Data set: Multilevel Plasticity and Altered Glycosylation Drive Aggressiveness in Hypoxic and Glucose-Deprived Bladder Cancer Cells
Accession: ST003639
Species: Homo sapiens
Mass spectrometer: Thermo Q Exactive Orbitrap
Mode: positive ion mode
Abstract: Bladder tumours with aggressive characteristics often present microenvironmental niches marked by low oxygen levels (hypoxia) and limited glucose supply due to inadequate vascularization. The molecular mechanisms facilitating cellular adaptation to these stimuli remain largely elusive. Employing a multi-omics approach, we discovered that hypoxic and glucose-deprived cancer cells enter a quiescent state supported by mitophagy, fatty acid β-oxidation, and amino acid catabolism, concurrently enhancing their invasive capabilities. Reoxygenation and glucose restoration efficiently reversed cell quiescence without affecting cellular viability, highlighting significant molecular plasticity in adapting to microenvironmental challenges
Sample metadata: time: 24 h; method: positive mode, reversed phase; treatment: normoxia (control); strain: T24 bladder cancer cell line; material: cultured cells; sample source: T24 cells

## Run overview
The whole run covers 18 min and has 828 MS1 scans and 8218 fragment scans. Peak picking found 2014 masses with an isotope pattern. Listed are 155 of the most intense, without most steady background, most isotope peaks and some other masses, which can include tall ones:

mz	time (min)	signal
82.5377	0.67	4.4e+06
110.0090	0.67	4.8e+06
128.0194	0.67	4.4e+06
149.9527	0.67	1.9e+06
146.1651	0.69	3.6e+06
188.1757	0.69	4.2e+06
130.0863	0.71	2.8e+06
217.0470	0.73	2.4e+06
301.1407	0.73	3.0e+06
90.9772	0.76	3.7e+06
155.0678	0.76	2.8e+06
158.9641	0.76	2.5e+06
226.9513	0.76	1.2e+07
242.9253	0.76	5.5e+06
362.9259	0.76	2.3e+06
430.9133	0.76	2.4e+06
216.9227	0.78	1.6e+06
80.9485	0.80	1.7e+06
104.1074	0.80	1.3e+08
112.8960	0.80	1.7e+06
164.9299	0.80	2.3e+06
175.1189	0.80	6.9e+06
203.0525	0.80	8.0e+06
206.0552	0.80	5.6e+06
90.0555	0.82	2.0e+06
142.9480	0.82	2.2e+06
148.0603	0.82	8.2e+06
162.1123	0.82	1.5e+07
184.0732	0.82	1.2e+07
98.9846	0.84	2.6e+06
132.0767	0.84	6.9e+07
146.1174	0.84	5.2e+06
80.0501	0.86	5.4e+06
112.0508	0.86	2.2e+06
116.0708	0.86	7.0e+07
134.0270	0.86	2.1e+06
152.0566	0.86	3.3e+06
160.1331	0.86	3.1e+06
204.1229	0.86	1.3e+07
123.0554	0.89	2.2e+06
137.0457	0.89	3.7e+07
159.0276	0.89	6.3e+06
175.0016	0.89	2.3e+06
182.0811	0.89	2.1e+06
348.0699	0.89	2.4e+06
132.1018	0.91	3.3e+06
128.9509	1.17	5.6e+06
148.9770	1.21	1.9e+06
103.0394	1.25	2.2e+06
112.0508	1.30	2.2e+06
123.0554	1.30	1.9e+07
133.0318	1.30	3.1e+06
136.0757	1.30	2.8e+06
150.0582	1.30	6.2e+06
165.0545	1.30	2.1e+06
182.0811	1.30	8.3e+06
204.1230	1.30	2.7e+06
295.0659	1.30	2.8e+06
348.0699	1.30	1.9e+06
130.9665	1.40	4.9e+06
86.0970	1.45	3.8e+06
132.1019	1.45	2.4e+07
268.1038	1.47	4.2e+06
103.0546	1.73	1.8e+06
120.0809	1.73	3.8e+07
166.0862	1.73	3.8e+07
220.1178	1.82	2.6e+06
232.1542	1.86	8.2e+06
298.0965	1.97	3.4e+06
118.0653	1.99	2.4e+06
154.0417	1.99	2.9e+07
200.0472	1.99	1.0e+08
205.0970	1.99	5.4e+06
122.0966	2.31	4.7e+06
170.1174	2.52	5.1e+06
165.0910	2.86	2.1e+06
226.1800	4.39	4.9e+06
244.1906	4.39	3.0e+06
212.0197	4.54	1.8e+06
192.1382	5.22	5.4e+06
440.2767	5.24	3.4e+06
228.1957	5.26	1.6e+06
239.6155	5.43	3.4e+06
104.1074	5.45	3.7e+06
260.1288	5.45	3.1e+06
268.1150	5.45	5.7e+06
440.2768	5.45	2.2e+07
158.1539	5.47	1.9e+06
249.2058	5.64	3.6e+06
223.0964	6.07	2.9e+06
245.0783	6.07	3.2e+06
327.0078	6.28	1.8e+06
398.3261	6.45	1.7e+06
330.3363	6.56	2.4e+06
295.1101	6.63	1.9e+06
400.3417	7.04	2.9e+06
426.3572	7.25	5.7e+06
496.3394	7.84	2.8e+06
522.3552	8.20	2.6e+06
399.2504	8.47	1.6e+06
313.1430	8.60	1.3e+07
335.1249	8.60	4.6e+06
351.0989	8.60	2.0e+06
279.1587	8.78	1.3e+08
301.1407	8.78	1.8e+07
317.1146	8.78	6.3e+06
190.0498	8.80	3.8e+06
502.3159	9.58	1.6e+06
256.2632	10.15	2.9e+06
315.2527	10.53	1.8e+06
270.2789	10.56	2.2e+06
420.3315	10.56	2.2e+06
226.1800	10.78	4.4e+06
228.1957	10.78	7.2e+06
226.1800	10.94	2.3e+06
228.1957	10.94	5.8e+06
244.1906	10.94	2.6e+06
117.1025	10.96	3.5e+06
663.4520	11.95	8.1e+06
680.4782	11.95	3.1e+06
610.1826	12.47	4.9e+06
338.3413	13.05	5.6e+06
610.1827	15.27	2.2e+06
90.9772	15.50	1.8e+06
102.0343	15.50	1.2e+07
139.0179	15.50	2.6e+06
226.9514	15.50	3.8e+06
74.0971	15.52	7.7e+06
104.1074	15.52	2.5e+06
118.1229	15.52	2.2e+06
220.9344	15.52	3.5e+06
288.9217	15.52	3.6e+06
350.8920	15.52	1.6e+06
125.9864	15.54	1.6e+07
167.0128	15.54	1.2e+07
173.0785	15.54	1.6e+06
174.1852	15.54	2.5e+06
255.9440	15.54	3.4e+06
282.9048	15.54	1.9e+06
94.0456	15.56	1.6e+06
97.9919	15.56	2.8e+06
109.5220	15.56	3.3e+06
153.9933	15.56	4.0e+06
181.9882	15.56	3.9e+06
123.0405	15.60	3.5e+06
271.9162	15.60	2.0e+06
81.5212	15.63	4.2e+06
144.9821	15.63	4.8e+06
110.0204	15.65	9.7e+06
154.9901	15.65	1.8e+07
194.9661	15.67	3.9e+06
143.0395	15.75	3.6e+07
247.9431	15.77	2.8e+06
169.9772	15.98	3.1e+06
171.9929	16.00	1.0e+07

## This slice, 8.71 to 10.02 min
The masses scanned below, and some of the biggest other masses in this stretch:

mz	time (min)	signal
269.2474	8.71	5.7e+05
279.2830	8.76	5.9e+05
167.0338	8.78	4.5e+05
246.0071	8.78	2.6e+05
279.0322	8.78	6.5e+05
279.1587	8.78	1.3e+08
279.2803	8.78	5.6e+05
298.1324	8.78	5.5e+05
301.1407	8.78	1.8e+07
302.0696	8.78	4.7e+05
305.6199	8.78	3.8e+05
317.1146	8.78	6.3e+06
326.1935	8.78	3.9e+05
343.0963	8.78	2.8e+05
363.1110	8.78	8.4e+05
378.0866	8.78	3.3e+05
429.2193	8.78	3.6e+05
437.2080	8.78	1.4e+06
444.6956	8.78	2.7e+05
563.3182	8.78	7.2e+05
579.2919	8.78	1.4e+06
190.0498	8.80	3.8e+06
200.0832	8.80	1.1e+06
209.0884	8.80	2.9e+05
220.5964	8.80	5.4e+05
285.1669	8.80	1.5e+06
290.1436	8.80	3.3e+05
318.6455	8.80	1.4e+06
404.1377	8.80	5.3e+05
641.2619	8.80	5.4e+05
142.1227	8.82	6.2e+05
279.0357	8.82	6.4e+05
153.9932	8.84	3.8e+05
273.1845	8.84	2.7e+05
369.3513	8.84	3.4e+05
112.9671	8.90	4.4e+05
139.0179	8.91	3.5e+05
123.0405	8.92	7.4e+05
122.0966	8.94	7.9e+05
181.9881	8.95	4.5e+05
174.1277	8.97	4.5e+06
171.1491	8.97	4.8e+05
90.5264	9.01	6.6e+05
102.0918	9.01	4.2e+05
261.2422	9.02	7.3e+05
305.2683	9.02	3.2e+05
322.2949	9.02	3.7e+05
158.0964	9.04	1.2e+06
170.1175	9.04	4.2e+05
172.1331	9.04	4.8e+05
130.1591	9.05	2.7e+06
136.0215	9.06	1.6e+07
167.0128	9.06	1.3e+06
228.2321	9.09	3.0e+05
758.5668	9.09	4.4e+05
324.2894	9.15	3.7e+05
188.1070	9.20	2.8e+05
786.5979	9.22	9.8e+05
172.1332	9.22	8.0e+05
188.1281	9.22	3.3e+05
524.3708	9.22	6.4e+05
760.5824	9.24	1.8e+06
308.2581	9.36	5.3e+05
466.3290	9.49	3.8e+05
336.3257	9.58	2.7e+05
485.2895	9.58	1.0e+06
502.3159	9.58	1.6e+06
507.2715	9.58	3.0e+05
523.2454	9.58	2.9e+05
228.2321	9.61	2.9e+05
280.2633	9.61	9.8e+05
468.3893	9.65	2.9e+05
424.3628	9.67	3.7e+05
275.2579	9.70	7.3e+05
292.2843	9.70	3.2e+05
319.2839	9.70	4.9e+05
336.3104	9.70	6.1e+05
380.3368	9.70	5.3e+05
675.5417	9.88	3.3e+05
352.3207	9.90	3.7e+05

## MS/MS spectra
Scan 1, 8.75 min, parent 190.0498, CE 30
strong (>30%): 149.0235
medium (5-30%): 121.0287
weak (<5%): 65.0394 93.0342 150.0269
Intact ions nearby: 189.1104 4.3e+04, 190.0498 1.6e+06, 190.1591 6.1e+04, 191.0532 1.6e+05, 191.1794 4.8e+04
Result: Composition C10H8NO3+; not identified further.
Annotated peaks:
  149.0235 C8H5O3+ loss of C2H3N
  121.0287 C7H5O2+ loss of C3H3NO

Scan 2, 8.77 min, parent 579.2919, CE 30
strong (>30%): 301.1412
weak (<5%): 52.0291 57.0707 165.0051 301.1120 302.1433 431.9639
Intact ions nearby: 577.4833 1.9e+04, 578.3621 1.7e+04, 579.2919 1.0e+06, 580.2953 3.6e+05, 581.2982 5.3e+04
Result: Composition C32H44NaO8+; not identified further.
Annotated peaks:
  301.1412 C16H22NaO4+

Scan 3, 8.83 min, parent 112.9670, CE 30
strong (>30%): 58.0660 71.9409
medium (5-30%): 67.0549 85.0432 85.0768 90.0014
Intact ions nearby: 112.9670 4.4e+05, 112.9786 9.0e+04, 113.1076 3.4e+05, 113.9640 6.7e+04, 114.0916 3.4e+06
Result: No formula scored well. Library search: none. The spectrum may be mixed.

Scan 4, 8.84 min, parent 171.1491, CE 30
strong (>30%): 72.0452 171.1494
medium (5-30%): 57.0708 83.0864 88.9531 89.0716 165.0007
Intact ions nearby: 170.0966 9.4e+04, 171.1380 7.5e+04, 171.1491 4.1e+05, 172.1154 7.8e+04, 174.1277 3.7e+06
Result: C9H19N2O+; most likely C9H18N2O as [M+H]+. No structure assigned. Class: Organic carbonic acids and derivatives.
Annotated peaks:
  171.1494 C9H19N2O+ (precursor)
  89.0716 C3H9N2O+ loss of C6H10
  83.0864 C6H11+ loss of C3H8N2O
  72.0452 C3H6NO+ loss of C6H13N
  57.0708 C4H9+
Structure candidates for C9H18N2O [M+H]+, most likely first:
  3-Cyclohexyl-1,1-dimethylurea, CN(C)C(=O)NC1CCCCC1, p=0.22
  none of these, p=0.78

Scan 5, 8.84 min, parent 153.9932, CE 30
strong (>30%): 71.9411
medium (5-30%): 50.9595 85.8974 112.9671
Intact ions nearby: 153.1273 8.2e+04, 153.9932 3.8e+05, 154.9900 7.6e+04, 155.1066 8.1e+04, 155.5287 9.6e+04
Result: Likely inorganic or metal-containing ion.

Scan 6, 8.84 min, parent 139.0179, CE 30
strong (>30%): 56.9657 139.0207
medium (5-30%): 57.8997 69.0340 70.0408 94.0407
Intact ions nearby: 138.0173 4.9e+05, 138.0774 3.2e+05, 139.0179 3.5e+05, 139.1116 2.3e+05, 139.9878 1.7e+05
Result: No formula scored well. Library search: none.

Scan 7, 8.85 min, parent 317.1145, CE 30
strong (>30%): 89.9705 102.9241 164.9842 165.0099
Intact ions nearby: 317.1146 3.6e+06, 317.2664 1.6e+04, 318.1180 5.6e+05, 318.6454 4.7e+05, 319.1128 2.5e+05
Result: Composition C16H22KO4+; not identified further. This ion alone may not settle the call.

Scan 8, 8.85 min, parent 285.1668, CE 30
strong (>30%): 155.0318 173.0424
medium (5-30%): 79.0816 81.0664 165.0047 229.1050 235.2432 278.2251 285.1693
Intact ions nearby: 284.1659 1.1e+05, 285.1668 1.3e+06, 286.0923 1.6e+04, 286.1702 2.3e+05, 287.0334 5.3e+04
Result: Mass differences fit C4H8 to 229.1050. Formula candidates: C13H26NaO5+, score 0.13. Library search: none.

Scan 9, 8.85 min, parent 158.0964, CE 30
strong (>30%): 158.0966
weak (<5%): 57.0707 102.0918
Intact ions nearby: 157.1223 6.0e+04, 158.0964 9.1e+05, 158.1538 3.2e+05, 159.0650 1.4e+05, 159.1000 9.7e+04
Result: Best ion formula, uncertain: C11H12N+. This scan alone may not settle the call.

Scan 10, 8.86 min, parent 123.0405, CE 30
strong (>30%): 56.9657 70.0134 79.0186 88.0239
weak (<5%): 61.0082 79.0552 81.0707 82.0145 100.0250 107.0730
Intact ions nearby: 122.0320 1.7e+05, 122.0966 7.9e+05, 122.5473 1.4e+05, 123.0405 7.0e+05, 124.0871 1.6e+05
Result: Probably not a sample metabolite as such: magnesium adduct ion, MgC4H7N2O+.

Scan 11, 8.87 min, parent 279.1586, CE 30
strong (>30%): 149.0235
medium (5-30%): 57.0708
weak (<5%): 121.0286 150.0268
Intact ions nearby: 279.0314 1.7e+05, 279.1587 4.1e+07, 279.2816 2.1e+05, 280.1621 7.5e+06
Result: Comes out with scan 7, and the two masses fit one molecule, C16H22O4, as [M+K]+ there and [M+H]+ here. Tentatively Dibutyl phthalate, CCCCOC(=O)c1ccccc1C(=O)OCCCC or a related isomer (C16H22O4, [M+H]+). Class: Benzene and substituted derivatives.
Annotated peaks:
  149.0235 C8H5O3+
  57.0708 C4H9+

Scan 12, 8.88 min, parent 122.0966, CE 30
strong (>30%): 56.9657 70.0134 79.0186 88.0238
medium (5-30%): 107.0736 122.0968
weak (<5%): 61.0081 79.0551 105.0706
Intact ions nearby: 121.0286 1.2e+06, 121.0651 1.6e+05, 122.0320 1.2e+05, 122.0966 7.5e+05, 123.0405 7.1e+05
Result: Best ion formula, uncertain: C8H12N+. The call may need more than this one scan. Some main peaks are unassigned, so the spectrum may be mixed.

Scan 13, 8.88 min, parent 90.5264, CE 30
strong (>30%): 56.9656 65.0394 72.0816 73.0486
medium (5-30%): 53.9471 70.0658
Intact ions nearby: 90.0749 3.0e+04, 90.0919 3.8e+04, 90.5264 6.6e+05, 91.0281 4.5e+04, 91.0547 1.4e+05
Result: No formula scored well. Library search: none.

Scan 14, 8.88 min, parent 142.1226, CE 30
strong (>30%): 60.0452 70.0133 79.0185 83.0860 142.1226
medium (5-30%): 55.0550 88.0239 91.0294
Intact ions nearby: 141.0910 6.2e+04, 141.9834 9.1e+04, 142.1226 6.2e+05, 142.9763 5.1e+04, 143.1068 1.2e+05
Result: Tentatively N-Cyclohexylacetamide, CC(=O)NC1CCCCC1 (C8H15NO, [M+H]+).
Annotated peaks:
  142.1226 C8H16NO+ (precursor)
  83.0860 C6H11+ loss of C2H5NO
  60.0452 C2H6NO+ loss of C6H10
  55.0550 C4H7+ loss of C4H9NO
Structure candidates for C8H15NO [M+H]+, most likely first:
  N-Cyclohexylacetamide, CC(=O)NC1CCCCC1, p=0.62
  none of these, p=0.38

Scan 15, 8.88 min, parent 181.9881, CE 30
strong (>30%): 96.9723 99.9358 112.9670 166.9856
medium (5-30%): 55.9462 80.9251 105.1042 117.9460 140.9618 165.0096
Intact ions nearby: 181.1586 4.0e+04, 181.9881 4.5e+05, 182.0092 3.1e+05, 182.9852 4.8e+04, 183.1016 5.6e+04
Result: Likely inorganic or metal-containing ion.

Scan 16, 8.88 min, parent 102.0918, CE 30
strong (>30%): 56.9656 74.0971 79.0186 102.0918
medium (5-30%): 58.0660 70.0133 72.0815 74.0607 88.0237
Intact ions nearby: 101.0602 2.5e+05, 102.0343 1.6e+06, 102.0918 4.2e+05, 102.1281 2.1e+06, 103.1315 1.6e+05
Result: Best ion formula, uncertain: C5H12NO+. The spectrum may be mixed.
Annotated peaks:
  102.0918 C5H12NO+ (precursor)
  74.0971 C4H12N+ loss of CO
  74.0607 C3H8NO+ loss of C2H4
  72.0815 C4H10N+ loss of CH2O
  58.0660 C3H8N+ loss of C2H4O

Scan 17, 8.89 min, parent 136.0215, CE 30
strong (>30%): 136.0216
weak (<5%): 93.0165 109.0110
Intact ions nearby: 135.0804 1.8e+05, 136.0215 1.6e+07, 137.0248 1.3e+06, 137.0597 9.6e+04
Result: Best ion formula, uncertain: C7H6NS+. Possibly formed in the source.
Annotated peaks:
  136.0216 C7H6NS+ (precursor)
  109.0110 C6H5S+ loss of HCN

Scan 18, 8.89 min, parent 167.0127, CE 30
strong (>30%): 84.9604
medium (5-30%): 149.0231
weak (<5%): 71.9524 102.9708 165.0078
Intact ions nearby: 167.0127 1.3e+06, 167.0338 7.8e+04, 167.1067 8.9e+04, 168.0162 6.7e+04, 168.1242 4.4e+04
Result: Likely inorganic or metal-containing ion.

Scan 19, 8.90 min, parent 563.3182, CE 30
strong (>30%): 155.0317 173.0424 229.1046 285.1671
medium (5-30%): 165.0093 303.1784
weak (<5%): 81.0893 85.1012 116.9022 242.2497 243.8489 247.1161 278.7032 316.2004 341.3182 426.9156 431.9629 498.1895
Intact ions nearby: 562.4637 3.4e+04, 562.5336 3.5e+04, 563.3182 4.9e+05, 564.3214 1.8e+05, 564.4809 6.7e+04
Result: No formula scored well. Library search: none.

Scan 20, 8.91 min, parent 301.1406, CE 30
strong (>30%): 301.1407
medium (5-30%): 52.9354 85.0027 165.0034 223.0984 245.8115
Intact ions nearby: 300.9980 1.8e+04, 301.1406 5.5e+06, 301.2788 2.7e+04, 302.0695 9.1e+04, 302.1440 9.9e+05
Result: Comes out with scan 11, and together they fit one molecule, C16H22O4, as [M+H]+ there and [M+Na]+ here. That would make the ion C16H22NaO4+.

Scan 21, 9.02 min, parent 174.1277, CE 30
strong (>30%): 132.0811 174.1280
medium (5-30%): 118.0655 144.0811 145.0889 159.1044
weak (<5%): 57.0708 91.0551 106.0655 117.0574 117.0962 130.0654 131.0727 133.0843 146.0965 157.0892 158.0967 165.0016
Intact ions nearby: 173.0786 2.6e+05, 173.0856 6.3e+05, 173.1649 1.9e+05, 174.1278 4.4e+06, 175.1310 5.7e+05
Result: [M+H]+, C12H15N, C1(C)(C)C=C(C)c2ccccc2N1, 2,2,4-Trimethyl-1,2-dihydroquinoline [level 2]. Class: Quinolines and derivatives.
Annotated peaks:
  174.1280 C12H16N+ (precursor)
  159.1044 C11H13N+•
  158.0967 C11H12N+ loss of CH4
  145.0889 C10H11N+•
  144.0811 C10H10N+ loss of C2H6
  132.0811 C9H10N+ loss of C3H6
  118.0655 C8H8N+ loss of C4H8

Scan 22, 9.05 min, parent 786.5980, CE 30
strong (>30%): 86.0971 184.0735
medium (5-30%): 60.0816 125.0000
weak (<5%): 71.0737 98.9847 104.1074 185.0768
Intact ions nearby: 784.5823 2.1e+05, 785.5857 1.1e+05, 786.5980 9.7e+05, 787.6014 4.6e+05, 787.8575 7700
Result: Fragments are those of a phosphatidylcholine. Mass fits PC 36:2, C44H84NO8P, as [M+H]+.
Annotated peaks:
  184.0735 C5H15NO4P+
  125.0000 C2H6O4P+
  86.0971 C5H12N+
  60.0816 C3H10N+

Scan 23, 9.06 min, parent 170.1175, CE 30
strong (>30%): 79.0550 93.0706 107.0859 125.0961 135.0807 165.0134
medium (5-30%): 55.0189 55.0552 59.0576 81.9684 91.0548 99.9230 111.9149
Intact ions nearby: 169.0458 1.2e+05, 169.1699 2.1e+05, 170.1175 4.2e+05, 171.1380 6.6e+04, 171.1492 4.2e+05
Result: Composition C9H16NO2+; not identified further.
Annotated peaks:
  135.0807 C9H11O+ loss of H2O + NH3
  125.0961 C8H13O+ loss of CH3NO
  107.0859 C8H11+ loss of CH5NO2
  93.0706 C7H9+ loss of C2H7NO2
  91.0548 C7H7+
  79.0550 C6H7+ loss of C3H9NO2
  55.0552 C4H7+
  55.0189 C3H3O+

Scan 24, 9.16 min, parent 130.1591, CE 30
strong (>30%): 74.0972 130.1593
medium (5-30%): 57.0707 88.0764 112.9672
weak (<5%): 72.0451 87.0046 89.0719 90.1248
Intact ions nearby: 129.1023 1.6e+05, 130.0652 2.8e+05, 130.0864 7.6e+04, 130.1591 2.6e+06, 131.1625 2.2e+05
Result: Composition C8H20N+; not identified further. Class: Organonitrogen compounds.
Annotated peaks:
  130.1593 C8H20N+ (precursor)
  74.0972 C4H12N+ loss of C4H8
  57.0707 C4H9+ loss of C4H11N

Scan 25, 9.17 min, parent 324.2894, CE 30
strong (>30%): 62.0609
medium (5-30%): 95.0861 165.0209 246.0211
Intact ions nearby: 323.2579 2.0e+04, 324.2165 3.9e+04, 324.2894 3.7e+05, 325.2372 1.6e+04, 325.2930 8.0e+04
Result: [M+H]+ of NAE 18:2, C20H37NO2.
Annotated peaks:
  95.0861 C7H11+
  62.0609 C2H8NO+

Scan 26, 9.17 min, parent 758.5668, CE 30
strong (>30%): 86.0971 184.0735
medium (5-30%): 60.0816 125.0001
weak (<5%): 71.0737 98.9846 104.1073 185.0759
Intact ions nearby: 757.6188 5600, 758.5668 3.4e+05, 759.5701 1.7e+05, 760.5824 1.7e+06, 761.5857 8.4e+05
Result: [M+H]+ of PC 34:2, C42H80NO8P (rule-based lipid annotation).
Annotated peaks:
  184.0735 C5H15NO4P+
  125.0001 C2H6O4P+
  86.0971 C5H12N+
  60.0816 C3H10N+

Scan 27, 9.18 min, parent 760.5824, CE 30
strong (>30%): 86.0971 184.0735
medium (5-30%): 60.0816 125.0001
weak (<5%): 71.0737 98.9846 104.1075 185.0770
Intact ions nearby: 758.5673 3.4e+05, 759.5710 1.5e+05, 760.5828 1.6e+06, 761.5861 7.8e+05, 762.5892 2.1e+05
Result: Lipid: PC 34:1 (C42H82NO8P, [M+H]+).
Annotated peaks:
  184.0735 C5H15NO4P+
  125.0001 C2H6O4P+
  86.0971 C5H12N+
  60.0816 C3H10N+

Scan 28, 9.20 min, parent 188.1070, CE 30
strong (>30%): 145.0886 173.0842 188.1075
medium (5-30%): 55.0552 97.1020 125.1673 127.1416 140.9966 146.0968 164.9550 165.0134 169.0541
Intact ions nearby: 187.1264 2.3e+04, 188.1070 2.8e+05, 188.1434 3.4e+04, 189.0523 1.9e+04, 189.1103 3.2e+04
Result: Composition C12H14NO+; not identified further.
Annotated peaks:
  188.1075 C12H14NO+ (precursor)
  173.0842 C11H11NO+•
  146.0968 C10H12N+ loss of C2H2O
  145.0886 C10H11N+•
  55.0552 C4H7+

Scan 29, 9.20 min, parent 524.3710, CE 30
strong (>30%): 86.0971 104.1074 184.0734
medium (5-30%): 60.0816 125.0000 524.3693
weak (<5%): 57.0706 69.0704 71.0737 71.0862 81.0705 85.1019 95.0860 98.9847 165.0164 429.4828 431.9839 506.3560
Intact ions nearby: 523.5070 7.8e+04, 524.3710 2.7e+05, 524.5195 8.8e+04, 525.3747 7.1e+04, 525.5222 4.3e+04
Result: [M+H]+ of LPC 18:0, C26H54NO7P (rule-based lipid annotation).
Annotated peaks:
  524.3693 C26H55NO7P+ (precursor)
  184.0734 C5H15NO4P+
  125.0000 C2H6O4P+
  104.1074 C5H14NO+
  86.0971 C5H12N+
  60.0816 C3H10N+

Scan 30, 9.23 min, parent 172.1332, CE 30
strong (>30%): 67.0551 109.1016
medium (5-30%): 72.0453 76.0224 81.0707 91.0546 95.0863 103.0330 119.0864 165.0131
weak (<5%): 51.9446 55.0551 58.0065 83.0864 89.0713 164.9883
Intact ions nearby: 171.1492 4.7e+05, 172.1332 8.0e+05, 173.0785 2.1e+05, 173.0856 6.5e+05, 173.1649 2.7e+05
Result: Composition C9H18NO2+; not identified further.
Annotated peaks:
  119.0864 C9H11+ loss of 2 H2O + NH3
  109.1016 C8H13+ loss of CH5NO2
  95.0863 C7H11+ loss of C2H7NO2
  91.0546 C7H7+
  83.0864 C6H11+ loss of C3H7NO2
  81.0707 C6H9+ loss of C3H9NO2
  67.0551 C5H7+
  55.0551 C4H7+

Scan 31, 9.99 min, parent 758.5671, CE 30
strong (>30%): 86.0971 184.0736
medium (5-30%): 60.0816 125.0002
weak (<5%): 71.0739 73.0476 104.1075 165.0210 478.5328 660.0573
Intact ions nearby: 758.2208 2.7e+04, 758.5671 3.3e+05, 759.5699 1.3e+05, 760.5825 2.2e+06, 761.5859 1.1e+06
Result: PC 34:2, C42H80NO8P, [M+H]+; phosphatidylcholine by its class-specific fragments.
Annotated peaks:
  184.0736 C5H15NO4P+
  125.0002 C2H6O4P+
  86.0971 C5H12N+
  60.0816 C3H10N+

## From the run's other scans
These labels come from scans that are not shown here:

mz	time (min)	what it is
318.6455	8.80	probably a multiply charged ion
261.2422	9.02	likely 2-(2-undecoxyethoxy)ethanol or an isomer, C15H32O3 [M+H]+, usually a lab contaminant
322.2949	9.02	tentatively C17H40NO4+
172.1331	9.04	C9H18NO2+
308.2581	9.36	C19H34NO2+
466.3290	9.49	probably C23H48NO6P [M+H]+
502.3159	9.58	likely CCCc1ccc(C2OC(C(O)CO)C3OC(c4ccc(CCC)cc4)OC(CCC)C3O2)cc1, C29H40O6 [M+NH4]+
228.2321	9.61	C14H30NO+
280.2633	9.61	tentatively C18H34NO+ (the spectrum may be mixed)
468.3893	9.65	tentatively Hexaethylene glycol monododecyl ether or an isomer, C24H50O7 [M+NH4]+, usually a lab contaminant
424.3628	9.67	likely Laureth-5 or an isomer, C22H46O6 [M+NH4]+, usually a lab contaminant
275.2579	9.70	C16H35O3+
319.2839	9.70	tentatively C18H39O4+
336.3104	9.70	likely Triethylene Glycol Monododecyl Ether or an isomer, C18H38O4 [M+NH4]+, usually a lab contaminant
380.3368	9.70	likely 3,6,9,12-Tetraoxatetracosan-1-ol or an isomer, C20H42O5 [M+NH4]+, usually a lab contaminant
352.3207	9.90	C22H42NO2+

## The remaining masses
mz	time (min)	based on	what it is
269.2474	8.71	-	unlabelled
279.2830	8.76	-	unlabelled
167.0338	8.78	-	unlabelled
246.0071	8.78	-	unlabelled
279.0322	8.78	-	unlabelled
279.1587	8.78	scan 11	tentatively Dibutyl phthalate or an isomer, C16H22O4 [M+H]+, usually a lab contaminant
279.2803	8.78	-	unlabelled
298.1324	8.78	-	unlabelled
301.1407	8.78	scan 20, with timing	probably [M+Na]+ of the molecule that gives 279.1587 (tentatively Dibutyl phthalate or an isomer), usually a lab contaminant
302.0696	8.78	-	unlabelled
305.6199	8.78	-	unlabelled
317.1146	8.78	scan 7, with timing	probably [M+K]+ of the molecule that gives 279.1587 (tentatively Dibutyl phthalate or an isomer), usually a lab contaminant
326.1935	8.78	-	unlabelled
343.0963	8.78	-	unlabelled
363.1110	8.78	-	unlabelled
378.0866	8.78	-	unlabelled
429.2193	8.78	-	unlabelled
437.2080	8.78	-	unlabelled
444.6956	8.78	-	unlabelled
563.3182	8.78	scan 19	unlabelled
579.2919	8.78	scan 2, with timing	probably [2M+Na]+ of the molecule that gives 279.1587 (tentatively Dibutyl phthalate or an isomer), usually a lab contaminant
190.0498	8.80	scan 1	C10H8NO3+
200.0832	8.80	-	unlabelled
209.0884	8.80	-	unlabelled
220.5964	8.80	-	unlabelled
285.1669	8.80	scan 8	unlabelled
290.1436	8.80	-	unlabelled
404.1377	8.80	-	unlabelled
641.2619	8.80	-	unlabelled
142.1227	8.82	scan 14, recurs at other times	tentatively N-Cyclohexylacetamide, C8H15NO [M+H]+, usually a lab contaminant (perhaps background, or a peak's tail)
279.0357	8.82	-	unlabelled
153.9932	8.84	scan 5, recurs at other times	probably an inorganic or metal-containing ion (perhaps background, or a peak's tail)
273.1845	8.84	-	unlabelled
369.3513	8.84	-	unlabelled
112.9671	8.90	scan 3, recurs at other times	unlabelled (perhaps background, or a peak's tail)
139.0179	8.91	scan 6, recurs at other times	unlabelled (perhaps background, or a peak's tail)
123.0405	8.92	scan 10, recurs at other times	probably a magnesium adduct ion (perhaps background, or a peak's tail)
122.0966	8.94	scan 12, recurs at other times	tentatively C8H12N+ (the spectrum may be mixed) (perhaps background, or a peak's tail)
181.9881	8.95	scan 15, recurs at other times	probably an inorganic or metal-containing ion (perhaps background, or a peak's tail)
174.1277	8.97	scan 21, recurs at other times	putatively 2,2,4-Trimethyl-1,2-dihydroquinoline, C12H15N [M+H]+, usually a lab contaminant (perhaps background, or a peak's tail)
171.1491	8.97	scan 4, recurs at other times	probably C9H18N2O [M+H]+ (perhaps background, or a peak's tail)
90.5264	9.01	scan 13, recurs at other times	unlabelled (perhaps background, or a peak's tail)
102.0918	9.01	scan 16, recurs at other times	tentatively C5H12NO+ (the spectrum may be mixed) (perhaps background, or a peak's tail)
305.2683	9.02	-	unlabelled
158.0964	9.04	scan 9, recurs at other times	tentatively C11H12N+ (perhaps background, or a peak's tail)
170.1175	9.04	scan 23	C9H16NO2+
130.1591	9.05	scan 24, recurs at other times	C8H20N+ (perhaps background, or a peak's tail)
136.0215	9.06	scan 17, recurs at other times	tentatively C7H6NS+ (perhaps background, or a peak's tail)
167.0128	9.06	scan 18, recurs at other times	probably an inorganic or metal-containing ion (perhaps background, or a peak's tail)
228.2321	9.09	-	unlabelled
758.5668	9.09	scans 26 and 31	PC 34:2, C42H80NO8P [M+H]+
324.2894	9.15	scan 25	NAE 18:2, C20H37NO2 [M+H]+
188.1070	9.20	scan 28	C12H14NO+
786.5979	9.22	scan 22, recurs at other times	PC 36:2, C44H84NO8P [M+H]+ (perhaps background, or a peak's tail)
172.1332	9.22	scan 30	C9H18NO2+
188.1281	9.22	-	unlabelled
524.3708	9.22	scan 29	LPC 18:0, C26H54NO7P [M+H]+
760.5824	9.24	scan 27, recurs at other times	PC 34:1, C42H82NO8P [M+H]+ (perhaps background, or a peak's tail)
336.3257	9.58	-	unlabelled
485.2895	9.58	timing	probably [M+H]+ of the molecule that gives 502.3159 (C29H40O6)
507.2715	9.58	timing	probably [M+Na]+ of the molecule that gives 502.3159 (C29H40O6)
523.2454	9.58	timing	probably [M+K]+ of the molecule that gives 502.3159 (C29H40O6)
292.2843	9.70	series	probably a PEG-type polymer or detergent, in a series with steps of C2H4O
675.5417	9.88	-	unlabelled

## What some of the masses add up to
- At 8.78 min, 4 masses probably come from one molecule, tentatively Dibutyl phthalate or an isomer (C16H22O4), usually a lab contaminant: 279.1587 [M+H]+, 301.1407 [M+Na]+, 317.1146 [M+K]+ and 579.2919 [2M+Na]+.
- At 9.58 min, 4 masses probably come from one molecule, likely CCCc1ccc(C2OC(C(O)CO)C3OC(c4ccc(CCC)cc4)OC(CCC)C3O2)cc1 (C29H40O6): 502.3159 [M+NH4]+, 485.2895 [M+H]+, 507.2715 [M+Na]+ and 523.2454 [M+K]+.